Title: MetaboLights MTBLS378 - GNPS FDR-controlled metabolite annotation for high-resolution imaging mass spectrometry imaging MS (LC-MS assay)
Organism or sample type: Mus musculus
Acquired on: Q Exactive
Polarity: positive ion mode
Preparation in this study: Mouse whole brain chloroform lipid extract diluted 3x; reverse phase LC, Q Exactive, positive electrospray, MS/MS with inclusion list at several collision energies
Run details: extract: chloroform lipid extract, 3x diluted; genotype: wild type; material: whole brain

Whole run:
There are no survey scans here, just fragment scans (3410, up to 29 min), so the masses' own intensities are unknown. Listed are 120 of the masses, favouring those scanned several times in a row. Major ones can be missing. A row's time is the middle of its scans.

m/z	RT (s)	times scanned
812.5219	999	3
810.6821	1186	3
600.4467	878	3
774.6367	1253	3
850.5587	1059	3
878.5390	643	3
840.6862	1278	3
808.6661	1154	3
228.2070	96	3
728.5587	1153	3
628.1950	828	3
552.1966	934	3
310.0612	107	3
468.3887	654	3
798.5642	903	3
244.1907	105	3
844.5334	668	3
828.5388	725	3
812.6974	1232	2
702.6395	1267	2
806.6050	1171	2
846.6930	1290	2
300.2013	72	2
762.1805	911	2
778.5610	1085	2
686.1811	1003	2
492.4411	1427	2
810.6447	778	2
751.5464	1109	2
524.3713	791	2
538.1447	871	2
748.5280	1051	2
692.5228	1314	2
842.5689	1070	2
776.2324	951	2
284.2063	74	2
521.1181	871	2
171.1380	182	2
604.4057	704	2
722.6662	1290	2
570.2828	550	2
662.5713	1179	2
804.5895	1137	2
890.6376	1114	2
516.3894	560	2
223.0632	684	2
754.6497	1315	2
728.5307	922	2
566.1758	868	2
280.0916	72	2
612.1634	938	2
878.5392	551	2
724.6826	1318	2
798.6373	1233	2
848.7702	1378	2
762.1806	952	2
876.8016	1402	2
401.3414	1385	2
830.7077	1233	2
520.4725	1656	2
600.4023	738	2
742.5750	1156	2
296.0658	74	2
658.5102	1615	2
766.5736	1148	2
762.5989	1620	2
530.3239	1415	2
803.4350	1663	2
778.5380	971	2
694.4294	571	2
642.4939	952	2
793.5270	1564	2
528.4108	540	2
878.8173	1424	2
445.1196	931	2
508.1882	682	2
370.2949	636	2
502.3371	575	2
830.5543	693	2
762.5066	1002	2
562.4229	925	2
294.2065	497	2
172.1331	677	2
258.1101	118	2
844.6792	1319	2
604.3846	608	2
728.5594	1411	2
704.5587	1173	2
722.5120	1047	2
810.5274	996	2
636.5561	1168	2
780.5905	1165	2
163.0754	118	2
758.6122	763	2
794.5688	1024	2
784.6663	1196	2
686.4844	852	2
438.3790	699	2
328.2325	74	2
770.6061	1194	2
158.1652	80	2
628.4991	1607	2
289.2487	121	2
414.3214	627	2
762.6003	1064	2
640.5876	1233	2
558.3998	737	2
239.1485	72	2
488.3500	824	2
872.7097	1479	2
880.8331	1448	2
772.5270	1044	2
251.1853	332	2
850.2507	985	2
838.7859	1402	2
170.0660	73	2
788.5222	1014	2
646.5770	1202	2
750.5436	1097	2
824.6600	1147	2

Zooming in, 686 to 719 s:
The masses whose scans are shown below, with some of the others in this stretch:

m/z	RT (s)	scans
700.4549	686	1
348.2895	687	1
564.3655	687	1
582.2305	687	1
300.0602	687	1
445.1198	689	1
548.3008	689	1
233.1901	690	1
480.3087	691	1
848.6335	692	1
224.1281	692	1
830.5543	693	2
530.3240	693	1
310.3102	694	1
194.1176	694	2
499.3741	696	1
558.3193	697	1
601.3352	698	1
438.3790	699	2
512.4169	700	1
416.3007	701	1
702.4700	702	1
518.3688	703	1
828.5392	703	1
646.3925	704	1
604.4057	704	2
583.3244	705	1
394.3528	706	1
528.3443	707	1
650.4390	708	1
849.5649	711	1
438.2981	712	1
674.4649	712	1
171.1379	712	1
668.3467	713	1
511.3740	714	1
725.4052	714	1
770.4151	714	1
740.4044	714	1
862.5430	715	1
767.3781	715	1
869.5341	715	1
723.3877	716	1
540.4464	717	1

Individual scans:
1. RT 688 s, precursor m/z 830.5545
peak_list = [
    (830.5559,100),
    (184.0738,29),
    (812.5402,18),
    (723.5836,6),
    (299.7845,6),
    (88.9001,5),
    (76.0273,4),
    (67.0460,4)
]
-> Best ion formula, uncertain: C44H81NO11P+. Confidence 0.82.
Annotated peaks: 184.0738 C5H15NO4P+; 723.5836 C43H79O8+; 812.5402 C44H79NO10P+; 830.5559 precursor
Candidates, with the chance of each: CCCCCC=CCC1C(O)CC(=O)C1CC1OC1CCCC(=O)OC(COC(=O)CCCCCCCCCCCCCCC)COP(=O)([O-])OCC[N+](C)(C)C as [M+H]+: 20%; CCCCCC=CCC1C(O)CC(=O)C1CC1OC1CCCC(=O)OC(COC(=O)CCCCCCCCCCCCCCC)COP(=O)(O)OCC[N+](C)(C)C as [M]+: 8%; p-isopge2-pc, CCCCCCCCCCCCCCCC(=O)OCC(COP(=O)(O)OCC[N+](C)(C)C)OC(=O)CCCC=CCC1C(=O)CC(O)C1C=CC(O)CCCCC as [M]+: 7%; CCCCCCCCCCCCCCCC(=O)OCC(COP(=O)([O-])OCC[N+](C)(C)C)OC(=O)CCCC=CCC1C2CC(OO2)C1C=CC(O)CCCCC as [M+H]+: 5%; p-isopge2-pc, CCCCCCCCCCCCCCCC(=O)OCC(COP(=O)([O-])OCC[N+](C)(C)C)OC(=O)CCCC=CCC1C(=O)CC(O)C1C=CC(O)CCCCC as [M+H]+: 5%; none of these: 55%

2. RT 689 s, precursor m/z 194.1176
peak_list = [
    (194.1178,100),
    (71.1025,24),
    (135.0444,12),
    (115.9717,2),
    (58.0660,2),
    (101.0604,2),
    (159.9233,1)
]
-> Best ion formula, uncertain: C11H16NO2+.

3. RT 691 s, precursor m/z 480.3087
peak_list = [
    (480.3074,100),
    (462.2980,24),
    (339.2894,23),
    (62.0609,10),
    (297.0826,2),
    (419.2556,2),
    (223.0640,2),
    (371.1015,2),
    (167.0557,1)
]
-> LPE 18:1, C23H46NO7P, [M+H]+; lysophosphatidylethanolamine by its class-specific fragments. Double-bond position and branching are not determined.
Annotated peaks: 62.0609 C2H8NO+; 339.2894 C21H39O3+; 419.2556 C21H40O6P+; 462.2980 C23H45NO6P+; 480.3074 precursor

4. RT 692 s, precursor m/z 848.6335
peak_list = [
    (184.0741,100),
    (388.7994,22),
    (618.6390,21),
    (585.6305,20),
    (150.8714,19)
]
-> Best ion formula, uncertain: C46H91NO10P+. Confidence 0.51.
Annotated peaks: 184.0741 C5H15NO4P+; 585.6305 C42H81+

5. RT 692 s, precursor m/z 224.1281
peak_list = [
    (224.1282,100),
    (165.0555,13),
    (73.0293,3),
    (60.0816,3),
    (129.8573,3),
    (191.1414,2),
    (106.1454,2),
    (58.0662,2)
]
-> Best ion formula, uncertain: C12H18NO3+. Confidence 0.73.
Annotated peaks: 58.0662 C3H8N+; 60.0816 C3H10N+; 73.0293 C3H5O2+; 165.0555 C9H9O3+; 224.1282 precursor

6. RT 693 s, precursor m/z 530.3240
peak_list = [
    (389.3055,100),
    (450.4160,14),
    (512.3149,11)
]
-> Lipid: LPE 22:4 (C27H48NO7P, [M+H]+).
Annotated peaks: 389.3055 C25H41O3+; 512.3149 C27H47NO6P+

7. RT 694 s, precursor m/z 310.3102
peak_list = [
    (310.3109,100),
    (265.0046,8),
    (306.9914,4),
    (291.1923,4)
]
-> Best ion formula, uncertain: C20H40NO+.

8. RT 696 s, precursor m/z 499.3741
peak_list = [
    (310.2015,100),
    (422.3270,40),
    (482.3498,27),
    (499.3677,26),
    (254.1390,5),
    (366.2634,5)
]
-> Formula candidates: C27H51N2O6+, score 0.65. If right, neutral C27H47NO6, [M+NH4]+. Under C27H51N2O6+: assigned product ions: 482.3498 C27H48NO6+, 422.3270 C25H44NO4+, 366.2634 C21H36NO4+, 310.2015 C17H28NO4+, 254.1390 C13H20NO4+. Precursor loses NH3 to 482.3498.

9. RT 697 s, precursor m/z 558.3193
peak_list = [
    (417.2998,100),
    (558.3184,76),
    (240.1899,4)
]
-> Best ion formula, uncertain: C28H49NO8P+. Confidence 0.72.
Annotated peaks: 417.2998 C26H41O4+; 558.3184 precursor

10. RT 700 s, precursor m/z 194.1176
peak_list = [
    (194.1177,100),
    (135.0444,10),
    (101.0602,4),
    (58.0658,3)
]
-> Ion C11H16NO2+, likely [M+H]+ of C11H15NO2; structure open. Confidence 0.95.
Annotated peaks: 58.0658 C3H8N+; 101.0602 C5H9O2+; 135.0444 C8H7O2+; 194.1177 precursor
Candidates for C11H15NO2 [M+H]+, with the chance of each: 1,3-Benzodioxolylbutanamine, CCC(N)Cc1ccc2c(c1)OCO2: 8%; CNC(C)Cc1cccc(C(=O)O)c1 (in silico): 7%; 3-[[ethyl(methyl)amino]methyl]benzoic acid, CCN(C)Cc1cccc(C(=O)O)c1: 4%; none of these: 81%

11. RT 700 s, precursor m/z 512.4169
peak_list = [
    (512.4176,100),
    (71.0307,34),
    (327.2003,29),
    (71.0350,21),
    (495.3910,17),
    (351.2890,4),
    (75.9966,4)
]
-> Best ion formula, uncertain: C26H58NO8+. This scan alone may not settle the call.

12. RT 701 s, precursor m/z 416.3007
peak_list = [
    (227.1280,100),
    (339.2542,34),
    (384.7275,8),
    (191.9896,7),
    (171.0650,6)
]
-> Formula candidates: C22H42NO6+, score 0.37.

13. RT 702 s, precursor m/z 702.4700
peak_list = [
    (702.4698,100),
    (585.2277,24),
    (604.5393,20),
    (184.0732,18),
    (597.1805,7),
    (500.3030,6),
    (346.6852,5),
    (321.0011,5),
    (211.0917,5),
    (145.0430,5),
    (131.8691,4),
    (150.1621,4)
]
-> Best ion formula, uncertain: C37H69NO9P+.

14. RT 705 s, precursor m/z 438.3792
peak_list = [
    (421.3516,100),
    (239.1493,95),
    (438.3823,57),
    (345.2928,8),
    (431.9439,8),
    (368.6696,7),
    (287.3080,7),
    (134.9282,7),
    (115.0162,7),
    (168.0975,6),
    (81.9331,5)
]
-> Ion C23H52NO6+, likely [M+NH4]+ of C23H48O6; structure open. Confidence 0.92. Likely class: Organooxygen compounds. This scan alone may not settle the call.
Annotated peaks: 239.1493 C10H23O6+; 421.3516 C23H49O6+; 438.3823 precursor

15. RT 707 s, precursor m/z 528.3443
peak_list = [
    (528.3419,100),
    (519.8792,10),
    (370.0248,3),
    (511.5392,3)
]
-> The ion is C26H52NNaO6P+. This ion alone may not settle the call.

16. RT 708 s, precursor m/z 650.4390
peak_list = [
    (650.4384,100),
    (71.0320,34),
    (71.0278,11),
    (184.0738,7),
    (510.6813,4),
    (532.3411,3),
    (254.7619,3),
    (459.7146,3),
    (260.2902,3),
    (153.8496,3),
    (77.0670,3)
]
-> Best ion formula, uncertain: C33H65NO9P+.

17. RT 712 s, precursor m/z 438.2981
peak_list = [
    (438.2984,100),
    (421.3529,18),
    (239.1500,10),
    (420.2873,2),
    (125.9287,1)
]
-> The ion is C21H45NO6P+. This scan alone may not settle the call.

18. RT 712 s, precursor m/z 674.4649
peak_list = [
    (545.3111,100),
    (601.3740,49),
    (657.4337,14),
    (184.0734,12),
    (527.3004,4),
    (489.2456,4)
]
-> Best ion formula, uncertain: C39H64NO8+. This scan alone may not settle the call. Confidence 0.65.
Annotated peaks: 489.2456 C27H37O8+; 545.3111 C31H45O8+; 601.3740 C35H53O8+; 657.4337 C39H61O8+
Candidates for C39H60O8 [M+NH4]+, with the chance of each: CC(C)(C)c1cc(CCC(=O)OCC(CO)(CO)COC(=O)CCc2cc(C(C)(C)C)c(O)c(C(C)(C)C)c2)cc(C(C)(C)C)c1O: 42%; none of these: 58%

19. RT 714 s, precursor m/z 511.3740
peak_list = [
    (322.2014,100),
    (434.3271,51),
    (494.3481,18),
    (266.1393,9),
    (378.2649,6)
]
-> Best ion formula, uncertain: C28H51N2O6+. Confidence 0.68.
Annotated peaks: 266.1393 C14H20NO4+; 322.2014 C18H28NO4+; 378.2649 C22H36NO4+; 434.3271 C26H44NO4+; 494.3481 C28H48NO6+

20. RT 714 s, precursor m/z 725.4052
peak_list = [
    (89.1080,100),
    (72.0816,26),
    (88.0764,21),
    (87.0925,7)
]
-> Low-mass fragments fit 89.1080 C4H13N2+, 88.0764 C4H10NO+, 87.0925 C4H11N2+, 72.0816 C4H10N+.

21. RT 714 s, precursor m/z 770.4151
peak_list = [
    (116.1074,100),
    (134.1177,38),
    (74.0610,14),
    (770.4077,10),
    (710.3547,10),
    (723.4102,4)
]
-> Low-mass fragments fit 134.1177 C6H16NO2+, 74.0610 C3H8NO+.

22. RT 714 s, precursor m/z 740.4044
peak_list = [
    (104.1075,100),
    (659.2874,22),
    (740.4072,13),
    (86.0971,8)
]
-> Low-mass fragments fit 104.1075 C5H14NO+, 86.0971 C5H12N+.

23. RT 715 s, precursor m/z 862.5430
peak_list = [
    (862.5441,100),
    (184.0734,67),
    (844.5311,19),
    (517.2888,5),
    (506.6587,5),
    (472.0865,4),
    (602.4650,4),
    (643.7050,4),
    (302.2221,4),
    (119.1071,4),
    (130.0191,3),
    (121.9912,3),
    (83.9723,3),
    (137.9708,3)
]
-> Precursor loses H2O to 844.5311. Low-mass fragments fit 119.1071 C6H15O2+.

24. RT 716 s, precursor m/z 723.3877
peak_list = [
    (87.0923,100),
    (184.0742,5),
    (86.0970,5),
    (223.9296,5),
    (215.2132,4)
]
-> Low-mass fragments fit 87.0923 C4H11N2+, 86.0970 C5H12N+.

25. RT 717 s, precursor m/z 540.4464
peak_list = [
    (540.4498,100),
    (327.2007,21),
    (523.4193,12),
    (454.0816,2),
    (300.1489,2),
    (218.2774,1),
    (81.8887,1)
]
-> [M+NH4]+ of C28H58O8; a weak lead is CCCCCCCCCCCCCCOCCOCCOCCOCCOCCOCCOCCO or something close to it. This scan alone may not settle the call. Confidence 0.56.
Annotated peaks: 327.2007 C14H31O8+; 523.4193 C28H59O8+; 540.4498 precursor

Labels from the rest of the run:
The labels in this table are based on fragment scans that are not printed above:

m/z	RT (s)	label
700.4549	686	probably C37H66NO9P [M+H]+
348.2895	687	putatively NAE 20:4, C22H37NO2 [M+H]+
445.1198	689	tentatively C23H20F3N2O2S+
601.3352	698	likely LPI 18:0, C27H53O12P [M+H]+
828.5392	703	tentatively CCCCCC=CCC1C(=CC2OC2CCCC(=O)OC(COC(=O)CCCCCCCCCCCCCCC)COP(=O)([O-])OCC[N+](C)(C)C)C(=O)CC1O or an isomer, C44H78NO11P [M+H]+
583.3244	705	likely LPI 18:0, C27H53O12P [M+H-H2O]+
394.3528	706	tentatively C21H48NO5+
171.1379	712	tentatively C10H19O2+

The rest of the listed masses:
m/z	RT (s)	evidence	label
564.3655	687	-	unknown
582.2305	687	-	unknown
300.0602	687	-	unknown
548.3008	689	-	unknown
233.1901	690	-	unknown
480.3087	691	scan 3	LPE 18:1, C23H46NO7P [M+H]+
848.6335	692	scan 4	tentatively C46H91NO10P+
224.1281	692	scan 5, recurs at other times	tentatively C12H18NO3+ (perhaps background, or a peak's tail)
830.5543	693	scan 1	tentatively C44H81NO11P+
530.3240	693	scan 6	LPE 22:4, C27H48NO7P [M+H]+
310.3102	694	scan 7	tentatively C20H40NO+
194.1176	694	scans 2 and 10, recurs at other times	probably C11H15NO2 [M+H]+ (perhaps background, or a peak's tail)
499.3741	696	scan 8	unknown
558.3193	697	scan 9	tentatively C28H49NO8P+
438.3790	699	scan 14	probably C23H48O6 [M+NH4]+
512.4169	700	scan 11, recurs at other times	tentatively C26H58NO8+ (perhaps background, or a peak's tail)
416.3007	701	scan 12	unknown
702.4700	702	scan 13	tentatively C37H69NO9P+
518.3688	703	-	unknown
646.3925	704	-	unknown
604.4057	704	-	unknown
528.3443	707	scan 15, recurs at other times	probably C26H52NNaO6P+ (perhaps background, or a peak's tail)
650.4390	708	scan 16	tentatively C33H65NO9P+
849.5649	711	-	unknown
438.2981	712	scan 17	probably C21H45NO6P+
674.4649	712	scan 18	tentatively C39H64NO8+
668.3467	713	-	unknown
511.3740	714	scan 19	tentatively C28H51N2O6+
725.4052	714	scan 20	unknown
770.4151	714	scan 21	unknown
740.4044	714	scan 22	unknown
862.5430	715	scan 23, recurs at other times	unknown (perhaps background, or a peak's tail)
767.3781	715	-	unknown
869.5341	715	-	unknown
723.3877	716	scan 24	unknown
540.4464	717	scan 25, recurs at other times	tentatively CCCCCCCCCCCCCCOCCOCCOCCOCCOCCOCCOCCO or an isomer, C28H58O8 [M+NH4]+, usually a lab contaminant (perhaps background, or a peak's tail)